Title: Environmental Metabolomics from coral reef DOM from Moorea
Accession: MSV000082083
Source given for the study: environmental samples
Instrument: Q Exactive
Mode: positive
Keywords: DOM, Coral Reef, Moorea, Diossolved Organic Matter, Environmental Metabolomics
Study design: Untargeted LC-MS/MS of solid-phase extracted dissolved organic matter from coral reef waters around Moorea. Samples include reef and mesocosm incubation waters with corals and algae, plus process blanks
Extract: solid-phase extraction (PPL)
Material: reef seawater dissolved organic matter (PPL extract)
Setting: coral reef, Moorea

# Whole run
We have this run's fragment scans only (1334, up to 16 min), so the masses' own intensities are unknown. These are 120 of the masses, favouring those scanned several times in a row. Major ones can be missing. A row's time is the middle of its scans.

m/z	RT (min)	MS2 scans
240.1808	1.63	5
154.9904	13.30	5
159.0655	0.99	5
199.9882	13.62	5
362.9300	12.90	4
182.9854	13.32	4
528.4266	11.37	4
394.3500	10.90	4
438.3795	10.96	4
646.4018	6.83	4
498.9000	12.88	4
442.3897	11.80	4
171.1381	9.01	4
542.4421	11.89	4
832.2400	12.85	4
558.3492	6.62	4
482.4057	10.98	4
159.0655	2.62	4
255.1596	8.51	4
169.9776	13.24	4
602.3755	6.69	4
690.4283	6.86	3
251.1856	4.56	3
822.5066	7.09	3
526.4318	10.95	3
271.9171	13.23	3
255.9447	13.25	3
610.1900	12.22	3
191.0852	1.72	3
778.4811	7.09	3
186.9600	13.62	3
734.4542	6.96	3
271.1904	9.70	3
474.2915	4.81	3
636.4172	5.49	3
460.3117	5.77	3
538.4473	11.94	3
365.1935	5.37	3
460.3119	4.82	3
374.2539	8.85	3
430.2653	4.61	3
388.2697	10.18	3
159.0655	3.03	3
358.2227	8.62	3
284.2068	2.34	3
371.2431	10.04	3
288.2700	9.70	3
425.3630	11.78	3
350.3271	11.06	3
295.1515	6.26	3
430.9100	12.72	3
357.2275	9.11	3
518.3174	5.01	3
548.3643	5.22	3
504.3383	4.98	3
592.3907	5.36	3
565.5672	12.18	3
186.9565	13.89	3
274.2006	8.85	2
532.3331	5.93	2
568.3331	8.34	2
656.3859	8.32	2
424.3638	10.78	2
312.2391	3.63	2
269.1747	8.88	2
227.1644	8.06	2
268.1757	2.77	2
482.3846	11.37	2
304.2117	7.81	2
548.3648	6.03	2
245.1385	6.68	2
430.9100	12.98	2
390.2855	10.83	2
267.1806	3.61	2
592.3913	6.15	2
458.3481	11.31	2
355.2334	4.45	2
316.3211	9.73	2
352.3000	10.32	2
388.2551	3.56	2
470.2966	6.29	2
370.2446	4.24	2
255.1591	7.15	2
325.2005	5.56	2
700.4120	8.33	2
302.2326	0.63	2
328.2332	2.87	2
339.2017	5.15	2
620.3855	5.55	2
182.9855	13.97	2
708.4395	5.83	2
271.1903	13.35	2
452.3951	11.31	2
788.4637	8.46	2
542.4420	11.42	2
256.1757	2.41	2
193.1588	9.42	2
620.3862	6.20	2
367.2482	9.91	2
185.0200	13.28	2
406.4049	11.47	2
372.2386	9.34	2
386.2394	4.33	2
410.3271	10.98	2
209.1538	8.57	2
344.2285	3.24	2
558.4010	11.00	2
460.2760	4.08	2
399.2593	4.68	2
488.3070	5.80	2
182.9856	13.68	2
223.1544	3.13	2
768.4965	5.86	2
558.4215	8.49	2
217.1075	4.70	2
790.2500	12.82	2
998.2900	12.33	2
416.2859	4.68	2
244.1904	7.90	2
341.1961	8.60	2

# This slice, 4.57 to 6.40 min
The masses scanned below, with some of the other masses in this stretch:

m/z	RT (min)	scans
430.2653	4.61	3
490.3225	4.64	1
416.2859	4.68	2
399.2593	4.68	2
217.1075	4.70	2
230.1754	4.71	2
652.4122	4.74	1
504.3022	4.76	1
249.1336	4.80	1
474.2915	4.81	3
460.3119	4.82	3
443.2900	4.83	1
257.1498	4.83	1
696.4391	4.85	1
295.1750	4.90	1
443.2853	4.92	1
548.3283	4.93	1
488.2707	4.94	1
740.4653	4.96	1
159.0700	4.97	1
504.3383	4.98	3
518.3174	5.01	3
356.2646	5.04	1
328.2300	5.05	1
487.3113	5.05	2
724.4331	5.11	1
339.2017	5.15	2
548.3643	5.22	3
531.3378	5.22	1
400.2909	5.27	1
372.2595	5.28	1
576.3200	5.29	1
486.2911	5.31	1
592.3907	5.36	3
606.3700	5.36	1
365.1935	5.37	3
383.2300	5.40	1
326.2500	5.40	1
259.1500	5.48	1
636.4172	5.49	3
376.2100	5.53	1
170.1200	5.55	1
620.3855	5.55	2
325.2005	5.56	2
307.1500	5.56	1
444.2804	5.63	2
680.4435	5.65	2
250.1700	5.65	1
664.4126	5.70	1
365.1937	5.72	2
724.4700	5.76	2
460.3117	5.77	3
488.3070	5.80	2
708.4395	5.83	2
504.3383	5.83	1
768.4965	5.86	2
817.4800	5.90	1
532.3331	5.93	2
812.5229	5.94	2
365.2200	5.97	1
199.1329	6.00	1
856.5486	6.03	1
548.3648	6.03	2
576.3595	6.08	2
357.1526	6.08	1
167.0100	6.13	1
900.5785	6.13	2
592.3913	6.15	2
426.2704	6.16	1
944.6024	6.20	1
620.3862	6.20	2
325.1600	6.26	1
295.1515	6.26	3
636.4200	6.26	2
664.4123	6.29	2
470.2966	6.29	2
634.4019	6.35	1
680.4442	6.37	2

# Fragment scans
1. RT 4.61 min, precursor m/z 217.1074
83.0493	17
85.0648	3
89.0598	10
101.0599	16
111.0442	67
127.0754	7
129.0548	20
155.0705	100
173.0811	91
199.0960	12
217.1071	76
[M+H]+ of C10H16O5; best candidate, uncertain: Lactone G (AA-DEG), O=C1CCCCC(=O)OCCOCCO1.
Structure candidates for C10H16O5 [M+H]+, most likely first:
  0.62 Lactone G (AA-DEG), O=C1CCCCC(=O)OCCOCCO1
  0.38 other
Annotated peaks:
  m/z 83.0493 C5H7O+ loss of C5H10O4
  m/z 89.0598 C4H9O2+ loss of C6H8O3
  m/z 101.0599 C5H9O2+ loss of C5H8O3
  m/z 111.0442 C6H7O2+ loss of C4H10O3
  m/z 127.0754 C7H11O2+ loss of C3H6O3
  m/z 129.0548 C6H9O3+ loss of C4H8O2
  m/z 155.0705 C8H11O3+ loss of C2H6O2
  m/z 173.0811 C8H13O4+ loss of C2H4O
  m/z 199.0960 C10H15O4+ loss of H2O
  m/z 217.1071 precursor

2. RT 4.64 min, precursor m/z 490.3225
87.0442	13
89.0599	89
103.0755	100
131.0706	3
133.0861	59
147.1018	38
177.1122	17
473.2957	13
Likely COCCOCCOCCOCCOCCOCCOCCOCCOCCOCCO (C21H44O11, [M+NH4]+). Class: Organooxygen compounds.
Structure candidates for C21H44O11 [M+NH4]+, most likely first:
  0.75 COCCOCCOCCOCCOCCOCCOCCOCCOCCOCCO
  0.25 other
Annotated peaks:
  m/z 87.0442 C4H7O2+
  m/z 89.0599 C4H9O2+
  m/z 103.0755 C5H11O2+
  m/z 133.0861 C6H13O3+
  m/z 147.1018 C7H15O3+
  m/z 177.1122 C8H17O4+
  m/z 473.2957 C21H45O11+ loss of NH3

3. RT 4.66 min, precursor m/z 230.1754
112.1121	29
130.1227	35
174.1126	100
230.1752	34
Likely Icaridin, CCC(C)OC(=O)N1CCCCC1CCO (C12H23NO3, [M+H]+). Class: Piperidines.
Structure candidates for C12H23NO3 [M+H]+, most likely first:
  0.81 Icaridin, CCC(C)OC(=O)N1CCCCC1CCO
  0.19 other
Annotated peaks:
  m/z 112.1121 C7H14N+ loss of C5H10O3
  m/z 130.1227 C7H16NO+ loss of C5H8O2
  m/z 174.1126 C8H16NO3+ loss of C4H8
  m/z 230.1752 precursor

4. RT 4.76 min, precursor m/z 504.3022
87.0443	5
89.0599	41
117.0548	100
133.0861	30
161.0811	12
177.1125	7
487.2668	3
Likely COC(=O)COCCOCCOCCOCCOCCOCCOCCOCCOCCO (C21H42O12, [M+NH4]+). Class: Carboxylic acids and derivatives.
Structure candidates for C21H42O12 [M+NH4]+, most likely first:
  0.78 COC(=O)COCCOCCOCCOCCOCCOCCOCCOCCOCCO
  0.22 other
Annotated peaks:
  m/z 87.0443 C4H7O2+
  m/z 89.0599 C4H9O2+
  m/z 117.0548 C5H9O3+
  m/z 133.0861 C6H13O3+
  m/z 161.0811 C7H13O4+
  m/z 177.1125 C8H17O4+

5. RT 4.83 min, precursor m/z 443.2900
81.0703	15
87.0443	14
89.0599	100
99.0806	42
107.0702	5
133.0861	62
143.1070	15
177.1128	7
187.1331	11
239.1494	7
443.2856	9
Small ions: 143.1070 C8H15O2+, 133.0861 C6H13O3+, 99.0806 C6H11O+, 89.0599 C4H9O2+, 87.0443 C4H7O2+, 81.0703 C6H9+. Commonly read as 133.0861 (polyethylene glycol unit), 89.0599 (polyethylene glycol unit), though other structures fit.

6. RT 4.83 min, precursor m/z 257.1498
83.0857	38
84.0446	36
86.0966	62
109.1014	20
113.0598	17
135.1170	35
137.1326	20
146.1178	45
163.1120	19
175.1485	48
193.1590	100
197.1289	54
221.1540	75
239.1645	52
Composition C12H21N2O4+; not identified further. Class: Carboxylic acids and derivatives. A better scan would help confirm this.
Structure candidates for C12H20N2O4 [M+H]+, most likely first:
  0.15 Pyroglutamylleucine methyl ester, COC(=O)C(CC(C)C)NC(=O)C1CCC(=O)N1
  0.85 other
Annotated peaks:
  m/z 83.0857 C6H11+ loss of C6H10N2O4
  m/z 84.0446 C4H6NO+ loss of C8H15NO3
  m/z 86.0966 C5H12N+ loss of C7H9NO4
  m/z 109.1014 C8H13+ loss of C4H8N2O4
  m/z 113.0598 C6H9O2+ loss of C6H12N2O2
  m/z 135.1170 C10H15+ loss of C2H6N2O4
  m/z 137.1326 C10H17+ loss of C2H4N2O4
  m/z 146.1178 C7H16NO2+ loss of C5H5NO2
  m/z 163.1120 C11H15O+ loss of CH6N2O3
  m/z 197.1289 C10H17N2O2+ loss of C2H4O2

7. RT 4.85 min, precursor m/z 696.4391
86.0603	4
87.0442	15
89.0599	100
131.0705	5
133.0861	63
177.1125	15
Likely HO-PEG15-OH, OCCOCCOCCOCCOCCOCCOCCOCCOCCOCCOCCOCCOCCOCCOCCO (C30H62O16, [M+NH4]+). Class: Organooxygen compounds.
Structure candidates for C30H62O16 [M+NH4]+, most likely first:
  0.89 HO-PEG15-OH, OCCOCCOCCOCCOCCOCCOCCOCCOCCOCCOCCOCCOCCOCCOCCO
  0.11 other
Annotated peaks:
  m/z 87.0442 C4H7O2+
  m/z 89.0599 C4H9O2+
  m/z 131.0705 C6H11O3+
  m/z 133.0861 C6H13O3+
  m/z 177.1125 C8H17O4+

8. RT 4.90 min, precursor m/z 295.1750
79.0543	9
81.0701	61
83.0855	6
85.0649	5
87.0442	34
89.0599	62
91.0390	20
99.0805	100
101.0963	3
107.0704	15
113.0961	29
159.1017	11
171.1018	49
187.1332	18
Likely formula C13H26O7 ([M+H]+, ion C13H27O7+). A better scan would help confirm this.
Annotated peaks:
  m/z 79.0543 C6H7+
  m/z 81.0701 C6H9+
  m/z 83.0855 C6H11+
  m/z 85.0649 C5H9O+
  m/z 87.0442 C4H7O2+
  m/z 89.0599 C4H9O2+
  m/z 91.0390 C3H7O3+
  m/z 99.0805 C6H11O+ loss of C7H16O6
  m/z 107.0704 C4H11O3+ loss of C9H16O4
  m/z 113.0961 C7H13O+ loss of C6H14O6
  m/z 159.1017 C8H15O3+ loss of C5H12O4
  m/z 187.1332 C10H19O3+ loss of C3H8O4

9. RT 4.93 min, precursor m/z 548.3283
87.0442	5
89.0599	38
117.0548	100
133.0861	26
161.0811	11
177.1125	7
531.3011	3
Likely COC(=O)COCCOCCOCCOCCOCCOCCOCCOCCOCCOCCO (C23H46O13, [M+NH4]+). Class: Carboxylic acids and derivatives.
Structure candidates for C23H46O13 [M+NH4]+, most likely first:
  0.73 COC(=O)COCCOCCOCCOCCOCCOCCOCCOCCOCCOCCO
  0.04 O=C(O)CCOCCOCCOCCOCCOCCOCCOCCOCCOCCOCCO
  0.23 other
Annotated peaks:
  m/z 87.0442 C4H7O2+
  m/z 89.0599 C4H9O2+
  m/z 117.0548 C5H9O3+
  m/z 133.0861 C6H13O3+
  m/z 161.0811 C7H13O4+
  m/z 177.1125 C8H17O4+

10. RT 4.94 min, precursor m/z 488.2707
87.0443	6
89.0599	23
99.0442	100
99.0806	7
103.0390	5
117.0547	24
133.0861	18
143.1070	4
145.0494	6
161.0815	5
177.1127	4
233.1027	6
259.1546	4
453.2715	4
[M+NH4]+ of C20H38O12; best candidate, uncertain: O=C(O)CCOCCOCCOCCOCCOCCOCCOCCOCCC(=O)O. Class: Carboxylic acids and derivatives.
Structure candidates for C20H38O12 [M+NH4]+, most likely first:
  0.61 O=C(O)CCOCCOCCOCCOCCOCCOCCOCCOCCC(=O)O
  0.07 COC(=O)COCCOCCOCCOCCOCCOCCOCCOCC(=O)OC
  0.32 other
Annotated peaks:
  m/z 87.0443 C4H7O2+
  m/z 89.0599 C4H9O2+
  m/z 99.0442 C5H7O2+
  m/z 99.0806 C6H11O+
  m/z 103.0390 C4H7O3+
  m/z 117.0547 C5H9O3+
  m/z 133.0861 C6H13O3+
  m/z 145.0494 C6H9O4+
  m/z 161.0815 C7H13O4+
  m/z 177.1127 C8H17O4+
  m/z 233.1027 C10H17O6+
  m/z 259.1546 C13H23O5+

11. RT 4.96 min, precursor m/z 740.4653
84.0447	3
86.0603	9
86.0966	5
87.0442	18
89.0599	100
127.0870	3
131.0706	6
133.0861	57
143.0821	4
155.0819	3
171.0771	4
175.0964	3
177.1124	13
Likely HO-PEG16-OH, OCCOCCOCCOCCOCCOCCOCCOCCOCCOCCOCCOCCOCCOCCOCCOCCO (C32H66O17, [M+NH4]+). Class: Organooxygen compounds.
Structure candidates for C32H66O17 [M+NH4]+, most likely first:
  0.82 HO-PEG16-OH, OCCOCCOCCOCCOCCOCCOCCOCCOCCOCCOCCOCCOCCOCCOCCOCCO
  0.18 other
Annotated peaks:
  m/z 87.0442 C4H7O2+
  m/z 89.0599 C4H9O2+
  m/z 131.0706 C6H11O3+
  m/z 133.0861 C6H13O3+
  m/z 177.1124 C8H17O4+

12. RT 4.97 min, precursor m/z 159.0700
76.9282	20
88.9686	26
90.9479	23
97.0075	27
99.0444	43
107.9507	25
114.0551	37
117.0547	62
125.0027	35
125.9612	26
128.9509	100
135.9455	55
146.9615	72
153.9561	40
Likely inorganic or metal-containing ion. A better scan would help confirm this.

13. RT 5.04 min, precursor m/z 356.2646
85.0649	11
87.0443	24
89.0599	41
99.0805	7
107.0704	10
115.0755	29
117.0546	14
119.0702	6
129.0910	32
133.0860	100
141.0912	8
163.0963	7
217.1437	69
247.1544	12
Likely formula C16H34O7 ([M+NH4]+, ion C16H38NO7+). Class: Organooxygen compounds. A better scan would help confirm this.
Structure candidates for C16H34O7 [M+NH4]+, most likely first:
  0.07 OCCCOCCCOCCCOCCCOCCOCCO (in silico)
  0.06 CC(O)COC(C)COC(C)COC(C)COCCOCCO
  0.87 other
Annotated peaks:
  m/z 85.0649 C5H9O+
  m/z 87.0443 C4H7O2+
  m/z 89.0599 C4H9O2+
  m/z 99.0805 C6H11O+
  m/z 107.0704 C4H11O3+
  m/z 115.0755 C6H11O2+
  m/z 117.0546 C5H9O3+
  m/z 119.0702 C5H11O3+
  m/z 129.0910 C7H13O2+
  m/z 133.0860 C6H13O3+
  m/z 141.0912 C8H13O2+
  m/z 163.0963 C7H15O4+

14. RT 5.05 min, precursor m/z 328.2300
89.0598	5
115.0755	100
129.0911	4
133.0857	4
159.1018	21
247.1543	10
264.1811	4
Small ions: 115.0755 C6H11O2+.

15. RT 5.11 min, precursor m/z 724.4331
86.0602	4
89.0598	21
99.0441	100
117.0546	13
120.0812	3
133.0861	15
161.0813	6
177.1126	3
Likely formula C31H62O17 ([M+NH4]+, ion C31H66NO17+).
Structure candidates for C31H62O17 [M+NH4]+, most likely first:
  0.12 O=C(O)CCOCCOCCOCCOCCOCCOCCOCCOCCOCCOCCOCCOCCOCCOCCO
  0.03 O=C(CCOCCOCCOCCOCCOCCOCCOCCO)OCCOCCOCCOCCOCCOCCOCCO (in silico)
  0.85 other
Annotated peaks:
  m/z 89.0598 C4H9O2+
  m/z 99.0441 C5H7O2+
  m/z 117.0546 C5H9O3+
  m/z 133.0861 C6H13O3+
  m/z 161.0813 C7H13O4+

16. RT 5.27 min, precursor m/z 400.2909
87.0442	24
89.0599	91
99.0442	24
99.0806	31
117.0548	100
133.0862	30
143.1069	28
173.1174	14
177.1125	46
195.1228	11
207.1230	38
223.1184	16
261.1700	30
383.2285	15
Tentative composition C18H42NO8+.
Annotated peaks:
  m/z 87.0442 C4H7O2+
  m/z 89.0599 C4H9O2+
  m/z 99.0442 C5H7O2+
  m/z 99.0806 C6H11O+
  m/z 117.0548 C5H9O3+
  m/z 133.0862 C6H13O3+
  m/z 143.1069 C8H15O2+
  m/z 173.1174 C9H17O3+
  m/z 177.1125 C8H17O4+
  m/z 195.1228 C8H19O5+
  m/z 207.1230 C9H19O5+

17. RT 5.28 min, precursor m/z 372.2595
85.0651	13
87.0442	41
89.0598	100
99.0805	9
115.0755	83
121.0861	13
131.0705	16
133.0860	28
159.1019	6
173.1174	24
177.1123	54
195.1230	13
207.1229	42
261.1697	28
Tentative composition C16H38NO8+. Another ion of the same compound would help confirm this.
Annotated peaks:
  m/z 85.0651 C5H9O+
  m/z 87.0442 C4H7O2+
  m/z 89.0598 C4H9O2+
  m/z 99.0805 C6H11O+
  m/z 115.0755 C6H11O2+
  m/z 121.0861 C5H13O3+
  m/z 131.0705 C6H11O3+
  m/z 133.0860 C6H13O3+
  m/z 159.1019 C8H15O3+
  m/z 173.1174 C9H17O3+
  m/z 177.1123 C8H17O4+
  m/z 195.1230 C8H19O5+ loss of C8H19NO3
  m/z 261.1697 C13H25O5+

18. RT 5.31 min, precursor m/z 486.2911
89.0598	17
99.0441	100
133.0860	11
[M+NH4]+ of C21H40O11; best candidate, uncertain: C=CC(=O)OCCOCCOCCOCCOCCOCCOCCOCCOCCO. Class: Carboxylic acids and derivatives.
Structure candidates for C21H40O11 [M+NH4]+, most likely first:
  0.66 C=CC(=O)OCCOCCOCCOCCOCCOCCOCCOCCOCCO
  0.06 COC=C(C)C(=O)OCCOCCOCCOCCOCCOCCOCCOCCO
  0.28 other
Annotated peaks:
  m/z 89.0598 C4H9O2+
  m/z 99.0441 C5H7O2+
  m/z 133.0860 C6H13O3+

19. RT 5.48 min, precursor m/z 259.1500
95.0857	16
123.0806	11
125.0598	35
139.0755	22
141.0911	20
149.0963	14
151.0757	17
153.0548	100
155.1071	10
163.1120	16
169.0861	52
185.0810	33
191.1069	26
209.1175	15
Small ions: 95.0857 C7H11+.

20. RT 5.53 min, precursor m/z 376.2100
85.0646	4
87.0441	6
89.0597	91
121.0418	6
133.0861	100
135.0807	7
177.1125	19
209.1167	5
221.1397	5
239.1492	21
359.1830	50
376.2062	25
Neutral losses: NH3 to 359.1830. Tentative formulas, best first: C19H31NNaO5+ 0.58. If right, neutral C19H31NO5, [M+Na]+. Assuming C19H31NNaO5+: fragment formulas: 359.1830 C19H28NaO5+, 209.1167 C12H17O3+, 135.0807 C9H11O+, 87.0441 C4H7O2+, 85.0646 C5H9O+.

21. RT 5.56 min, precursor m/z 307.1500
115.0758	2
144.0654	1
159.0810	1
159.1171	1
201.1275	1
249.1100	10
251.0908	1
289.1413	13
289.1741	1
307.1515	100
Small ions: 144.0654 C6H10NO3+, 115.0758 C6H11O2+.

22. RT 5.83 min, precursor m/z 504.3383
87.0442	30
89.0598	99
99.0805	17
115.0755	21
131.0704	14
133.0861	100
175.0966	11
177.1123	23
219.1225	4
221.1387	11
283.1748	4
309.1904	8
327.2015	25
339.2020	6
[M+NH4]+ of C22H46O11; best candidate, uncertain: CCOCCOCCOCCOCCOCCOCCOCCOCCOCCOCCO. Class: Organooxygen compounds.
Structure candidates for C22H46O11 [M+NH4]+, most likely first:
  0.61 CCOCCOCCOCCOCCOCCOCCOCCOCCOCCOCCO
  0.03 OCCOCCOCCOCCOCCCCOCCOCCOCCOCCOCCO
  0.36 other
Annotated peaks:
  m/z 87.0442 C4H7O2+
  m/z 89.0598 C4H9O2+
  m/z 99.0805 C6H11O+
  m/z 115.0755 C6H11O2+
  m/z 131.0704 C6H11O3+
  m/z 133.0861 C6H13O3+
  m/z 175.0966 C8H15O4+
  m/z 177.1123 C8H17O4+
  m/z 221.1387 C10H21O5+
  m/z 327.2015 C14H31O8+ loss of C8H19NO3

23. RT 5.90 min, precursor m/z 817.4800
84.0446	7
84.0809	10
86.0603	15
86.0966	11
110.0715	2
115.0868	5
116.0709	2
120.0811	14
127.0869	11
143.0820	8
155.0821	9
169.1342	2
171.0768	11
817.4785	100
Small ions: 171.0768 C7H11N2O3+, 169.1342 C9H17N2O+, 155.0821 C7H11N2O2+, 143.0820 C6H11N2O2+, 127.0869 C6H11N2O+, 120.0811 C8H10N+, 116.0709 C5H10NO2+, 115.0868 C5H11N2O+, 110.0715 C5H8N3+, 86.0966 C5H12N+, 86.0603 C4H8NO+, 84.0809 C5H10N+, 84.0446 C4H6NO+. Commonly read as 120.0811 (phenylalanine immonium), 86.0966 (leucine or isoleucine immonium), 84.0809 (lysine or pipecolate immonium), though other structures fit.

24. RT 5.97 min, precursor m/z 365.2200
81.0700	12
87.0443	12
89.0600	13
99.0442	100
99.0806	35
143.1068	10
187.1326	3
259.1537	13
Small ions: 143.1068 C8H15O2+, 99.0806 C6H11O+, 99.0442 C5H7O2+, 89.0600 C4H9O2+, 87.0443 C4H7O2+, 81.0700 C6H9+.

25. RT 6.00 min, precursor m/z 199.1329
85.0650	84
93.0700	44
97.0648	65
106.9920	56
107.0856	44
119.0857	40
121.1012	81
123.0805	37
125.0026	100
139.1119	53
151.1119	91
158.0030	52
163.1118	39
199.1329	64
Likely formula C11H18O3 ([M+H]+, ion C11H19O3+).
Annotated peaks:
  m/z 85.0650 C5H9O+ loss of C6H10O2
  m/z 93.0700 C7H9+ loss of C4H10O3
  m/z 97.0648 C6H9O+ loss of C5H10O2
  m/z 107.0856 C8H11+ loss of C3H8O3
  m/z 119.0857 C9H11+
  m/z 121.1012 C9H13+ loss of C2H6O3
  m/z 123.0805 C8H11O+ loss of C3H8O2
  m/z 139.1119 C9H15O+ loss of C2H4O2
  m/z 151.1119 C10H15O+ loss of CH4O2
  m/z 163.1118 C11H15O+ loss of 2 H2O
  m/z 199.1329 precursor

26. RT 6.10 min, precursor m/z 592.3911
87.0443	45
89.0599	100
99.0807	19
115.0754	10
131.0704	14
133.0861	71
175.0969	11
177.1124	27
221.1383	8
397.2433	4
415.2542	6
Likely formula C26H54O13 ([M+NH4]+, ion C26H58NO13+). Class: Organooxygen compounds.
Structure candidates for C26H54O13 [M+NH4]+, most likely first:
  0.43 CCOCCOCCOCCOCCOCCOCCOCCOCCOCCOCCOCCOCCO
  0.05 OCCOCCOCCOCCOCCOCCCCOCCOCCOCCOCCOCCOCCO
  0.52 other
Annotated peaks:
  m/z 87.0443 C4H7O2+
  m/z 89.0599 C4H9O2+
  m/z 99.0807 C6H11O+
  m/z 115.0754 C6H11O2+
  m/z 131.0704 C6H11O3+
  m/z 133.0861 C6H13O3+
  m/z 175.0969 C8H15O4+
  m/z 177.1124 C8H17O4+
  m/z 221.1383 C10H21O5+
  m/z 415.2542 C18H39O10+ loss of C8H19NO3

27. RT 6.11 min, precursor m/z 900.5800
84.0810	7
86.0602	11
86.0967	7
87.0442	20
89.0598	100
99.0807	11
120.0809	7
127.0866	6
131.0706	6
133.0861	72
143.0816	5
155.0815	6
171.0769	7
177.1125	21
Small ions: 171.0769 C7H11N2O3+, 155.0815 C7H11N2O2+, 133.0861 C6H13O3+, 131.0706 C6H11O3+, 127.0866 C6H11N2O+, 120.0809 C8H10N+, 99.0807 C6H11O+, 89.0598 C4H9O2+, 87.0442 C4H7O2+, 86.0967 C5H12N+, 86.0602 C4H8NO+, 84.0810 C5H10N+. Commonly read as 133.0861 (polyethylene glycol unit), 89.0598 (polyethylene glycol unit), though other structures fit.

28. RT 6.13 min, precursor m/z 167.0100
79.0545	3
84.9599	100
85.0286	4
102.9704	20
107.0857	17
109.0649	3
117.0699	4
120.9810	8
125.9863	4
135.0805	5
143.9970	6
Probably not a sample metabolite as such: calcium adduct ion, CaC3H8N2O2Na+.

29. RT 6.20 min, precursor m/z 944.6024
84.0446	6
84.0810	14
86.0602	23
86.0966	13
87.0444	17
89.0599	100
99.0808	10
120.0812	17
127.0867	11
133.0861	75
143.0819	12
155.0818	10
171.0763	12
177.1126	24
Tentative composition C42H90NO21+.
Annotated peaks:
  m/z 87.0444 C4H7O2+
  m/z 89.0599 C4H9O2+
  m/z 99.0808 C6H11O+
  m/z 133.0861 C6H13O3+
  m/z 177.1126 C8H17O4+

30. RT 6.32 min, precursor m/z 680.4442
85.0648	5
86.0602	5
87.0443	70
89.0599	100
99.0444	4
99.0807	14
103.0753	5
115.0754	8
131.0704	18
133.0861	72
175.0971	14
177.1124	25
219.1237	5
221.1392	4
[M+NH4]+ of C30H62O15; a weak lead is OCCOCCOCCOCCOCCOCCOCCCCOCCOCCOCCOCCOCCOCCOCCO or something close to it. Class: Organooxygen compounds.
Annotated peaks:
  m/z 85.0648 C5H9O+
  m/z 87.0443 C4H7O2+
  m/z 89.0599 C4H9O2+
  m/z 99.0444 C5H7O2+
  m/z 99.0807 C6H11O+
  m/z 103.0753 C5H11O2+
  m/z 115.0754 C6H11O2+
  m/z 131.0704 C6H11O3+
  m/z 133.0861 C6H13O3+
  m/z 175.0971 C8H15O4+
  m/z 177.1124 C8H17O4+
  m/z 219.1237 C10H19O5+
  m/z 221.1392 C10H21O5+

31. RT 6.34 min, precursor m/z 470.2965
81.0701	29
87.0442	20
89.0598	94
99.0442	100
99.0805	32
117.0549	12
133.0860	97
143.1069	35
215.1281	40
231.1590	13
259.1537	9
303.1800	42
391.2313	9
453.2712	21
Likely formula C21H40O10 ([M+NH4]+, ion C21H44NO10+).
Annotated peaks:
  m/z 81.0701 C6H9+
  m/z 87.0442 C4H7O2+
  m/z 89.0598 C4H9O2+
  m/z 99.0442 C5H7O2+
  m/z 99.0805 C6H11O+
  m/z 117.0549 C5H9O3+
  m/z 133.0860 C6H13O3+
  m/z 143.1069 C8H15O2+
  m/z 215.1281 C11H19O4+
  m/z 231.1590 C12H23O4+
  m/z 391.2313 C19H35O8+
  m/z 453.2712 C21H41O10+ loss of NH3

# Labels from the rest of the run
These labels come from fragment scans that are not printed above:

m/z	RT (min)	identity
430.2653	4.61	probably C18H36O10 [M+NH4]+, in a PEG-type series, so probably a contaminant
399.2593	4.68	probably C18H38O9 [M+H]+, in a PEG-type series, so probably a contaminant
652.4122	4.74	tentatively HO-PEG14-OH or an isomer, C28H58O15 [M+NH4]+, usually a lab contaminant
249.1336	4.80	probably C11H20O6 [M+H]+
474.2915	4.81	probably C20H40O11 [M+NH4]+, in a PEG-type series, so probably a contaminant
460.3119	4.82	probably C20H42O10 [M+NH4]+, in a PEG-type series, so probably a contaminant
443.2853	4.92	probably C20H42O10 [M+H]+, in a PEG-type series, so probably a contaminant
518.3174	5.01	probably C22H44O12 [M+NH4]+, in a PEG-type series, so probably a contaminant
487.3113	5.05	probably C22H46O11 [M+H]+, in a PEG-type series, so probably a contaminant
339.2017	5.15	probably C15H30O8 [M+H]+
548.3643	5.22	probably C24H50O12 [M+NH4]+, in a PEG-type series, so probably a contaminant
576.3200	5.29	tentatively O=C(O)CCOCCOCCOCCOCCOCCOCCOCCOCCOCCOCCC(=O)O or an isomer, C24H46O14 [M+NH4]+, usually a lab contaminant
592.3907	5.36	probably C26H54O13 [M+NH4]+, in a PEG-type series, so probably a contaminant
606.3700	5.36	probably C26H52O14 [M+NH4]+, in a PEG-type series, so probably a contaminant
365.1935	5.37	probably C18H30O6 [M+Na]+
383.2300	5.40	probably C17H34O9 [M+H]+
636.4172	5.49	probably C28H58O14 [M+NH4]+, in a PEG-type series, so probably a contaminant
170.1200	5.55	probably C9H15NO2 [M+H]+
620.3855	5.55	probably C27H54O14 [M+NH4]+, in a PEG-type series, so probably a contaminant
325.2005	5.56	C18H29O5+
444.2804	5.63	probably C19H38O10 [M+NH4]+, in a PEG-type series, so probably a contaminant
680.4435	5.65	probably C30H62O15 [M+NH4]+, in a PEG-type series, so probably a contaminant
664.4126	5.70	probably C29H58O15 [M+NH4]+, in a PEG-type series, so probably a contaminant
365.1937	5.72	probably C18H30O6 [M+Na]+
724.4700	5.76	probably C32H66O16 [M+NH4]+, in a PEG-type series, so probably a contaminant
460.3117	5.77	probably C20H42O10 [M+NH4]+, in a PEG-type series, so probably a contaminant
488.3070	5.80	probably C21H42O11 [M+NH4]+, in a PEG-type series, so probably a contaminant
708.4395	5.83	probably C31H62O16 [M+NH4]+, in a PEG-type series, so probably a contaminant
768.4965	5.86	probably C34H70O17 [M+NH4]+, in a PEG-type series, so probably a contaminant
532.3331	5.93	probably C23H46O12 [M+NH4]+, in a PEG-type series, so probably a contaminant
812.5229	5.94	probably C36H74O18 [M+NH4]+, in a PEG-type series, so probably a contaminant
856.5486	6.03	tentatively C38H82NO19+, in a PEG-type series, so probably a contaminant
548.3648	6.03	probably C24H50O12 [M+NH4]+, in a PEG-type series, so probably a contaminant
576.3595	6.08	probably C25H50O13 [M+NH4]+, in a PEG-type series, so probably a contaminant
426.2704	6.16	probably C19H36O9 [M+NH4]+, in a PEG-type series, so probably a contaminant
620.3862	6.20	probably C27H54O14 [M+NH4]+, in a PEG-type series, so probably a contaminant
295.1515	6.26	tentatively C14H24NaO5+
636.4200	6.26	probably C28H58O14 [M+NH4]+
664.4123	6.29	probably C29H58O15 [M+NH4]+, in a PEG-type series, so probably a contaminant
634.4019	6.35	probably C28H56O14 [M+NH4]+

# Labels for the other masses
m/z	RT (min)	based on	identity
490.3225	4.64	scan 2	likely COCCOCCOCCOCCOCCOCCOCCOCCOCCOCCO, C21H44O11 [M+NH4]+, usually a lab contaminant
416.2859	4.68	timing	probably [M+NH4]+ of the molecule that gives 399.2593 (C18H38O9), in a PEG-type series, so probably a contaminant
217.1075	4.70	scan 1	tentatively Lactone G (AA-DEG), C10H16O5 [M+H]+, usually a lab contaminant
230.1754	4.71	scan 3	likely Icaridin, C12H23NO3 [M+H]+
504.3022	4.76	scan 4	likely COC(=O)COCCOCCOCCOCCOCCOCCOCCOCCOCCO, C21H42O12 [M+NH4]+, usually a lab contaminant
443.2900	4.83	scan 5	no label
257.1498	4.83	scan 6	probably C12H21N2O4+
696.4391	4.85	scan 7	likely HO-PEG15-OH, C30H62O16 [M+NH4]+, usually a lab contaminant
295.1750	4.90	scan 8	probably C13H26O7 [M+H]+
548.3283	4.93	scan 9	likely COC(=O)COCCOCCOCCOCCOCCOCCOCCOCCOCCOCCO, C23H46O13 [M+NH4]+, usually a lab contaminant
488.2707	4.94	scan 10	tentatively O=C(O)CCOCCOCCOCCOCCOCCOCCOCCOCCC(=O)O, C20H38O12 [M+NH4]+, usually a lab contaminant
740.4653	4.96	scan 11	likely HO-PEG16-OH, C32H66O17 [M+NH4]+, usually a lab contaminant
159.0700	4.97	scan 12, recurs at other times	probably an inorganic or metal-containing ion (perhaps background, or a peak's tail)
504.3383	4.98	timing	probably [M+NH4]+ of the molecule that gives 487.3113 (C22H46O11), in a PEG-type series, so probably a contaminant
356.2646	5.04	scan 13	probably C16H34O7 [M+NH4]+
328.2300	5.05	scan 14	no label
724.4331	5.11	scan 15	probably C31H62O17 [M+NH4]+, in a PEG-type series, so probably a contaminant
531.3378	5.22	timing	probably [M+H]+ of the molecule that gives 548.3643 (C24H50O12), in a PEG-type series, so probably a contaminant
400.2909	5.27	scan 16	tentatively C18H42NO8+
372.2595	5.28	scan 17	tentatively C16H38NO8+, in a PEG-type series, so probably a contaminant
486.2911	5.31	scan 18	tentatively C=CC(=O)OCCOCCOCCOCCOCCOCCOCCOCCOCCO, C21H40O11 [M+NH4]+, usually a lab contaminant
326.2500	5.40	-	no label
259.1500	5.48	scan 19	no label
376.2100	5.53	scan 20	no label
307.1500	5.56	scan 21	no label
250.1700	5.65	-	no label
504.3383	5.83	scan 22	tentatively CCOCCOCCOCCOCCOCCOCCOCCOCCOCCOCCO, C22H46O11 [M+NH4]+, usually a lab contaminant
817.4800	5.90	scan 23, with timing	probably [M+Na]+ of the molecule that gives 812.5229 (C36H74O18), in a PEG-type series, so probably a contaminant
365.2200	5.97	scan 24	no label
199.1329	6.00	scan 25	probably C11H18O3 [M+H]+
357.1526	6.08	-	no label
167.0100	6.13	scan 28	probably a calcium adduct ion
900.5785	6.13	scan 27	no label
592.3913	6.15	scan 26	probably C26H54O13 [M+NH4]+, in a PEG-type series, so probably a contaminant
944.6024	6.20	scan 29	tentatively C42H90NO21+
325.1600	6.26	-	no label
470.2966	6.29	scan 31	probably C21H40O10 [M+NH4]+, in a PEG-type series, so probably a contaminant
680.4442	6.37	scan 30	tentatively OCCOCCOCCOCCOCCOCCOCCCCOCCOCCOCCOCCOCCOCCOCCO or an isomer, C30H62O15 [M+NH4]+, usually a lab contaminant

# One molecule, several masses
- At 4.68 min, 2 masses probably come from one molecule, C18H38O9, in a PEG-type series, so probably a contaminant: 399.2593 [M+H]+ and 416.2859 [M+NH4]+.
- At 5.05 min, 2 masses probably come from one molecule, C22H46O11, in a PEG-type series, so probably a contaminant: 487.3113 [M+H]+ and 504.3383 [M+NH4]+.
- At 5.22 min, 2 masses probably come from one molecule, C24H50O12, in a PEG-type series, so probably a contaminant: 548.3643 [M+NH4]+ and 531.3378 [M+H]+.
- At 5.94 min, 2 masses probably come from one molecule, C36H74O18, in a PEG-type series, so probably a contaminant: 812.5229 [M+NH4]+ and 817.4800 [M+Na]+.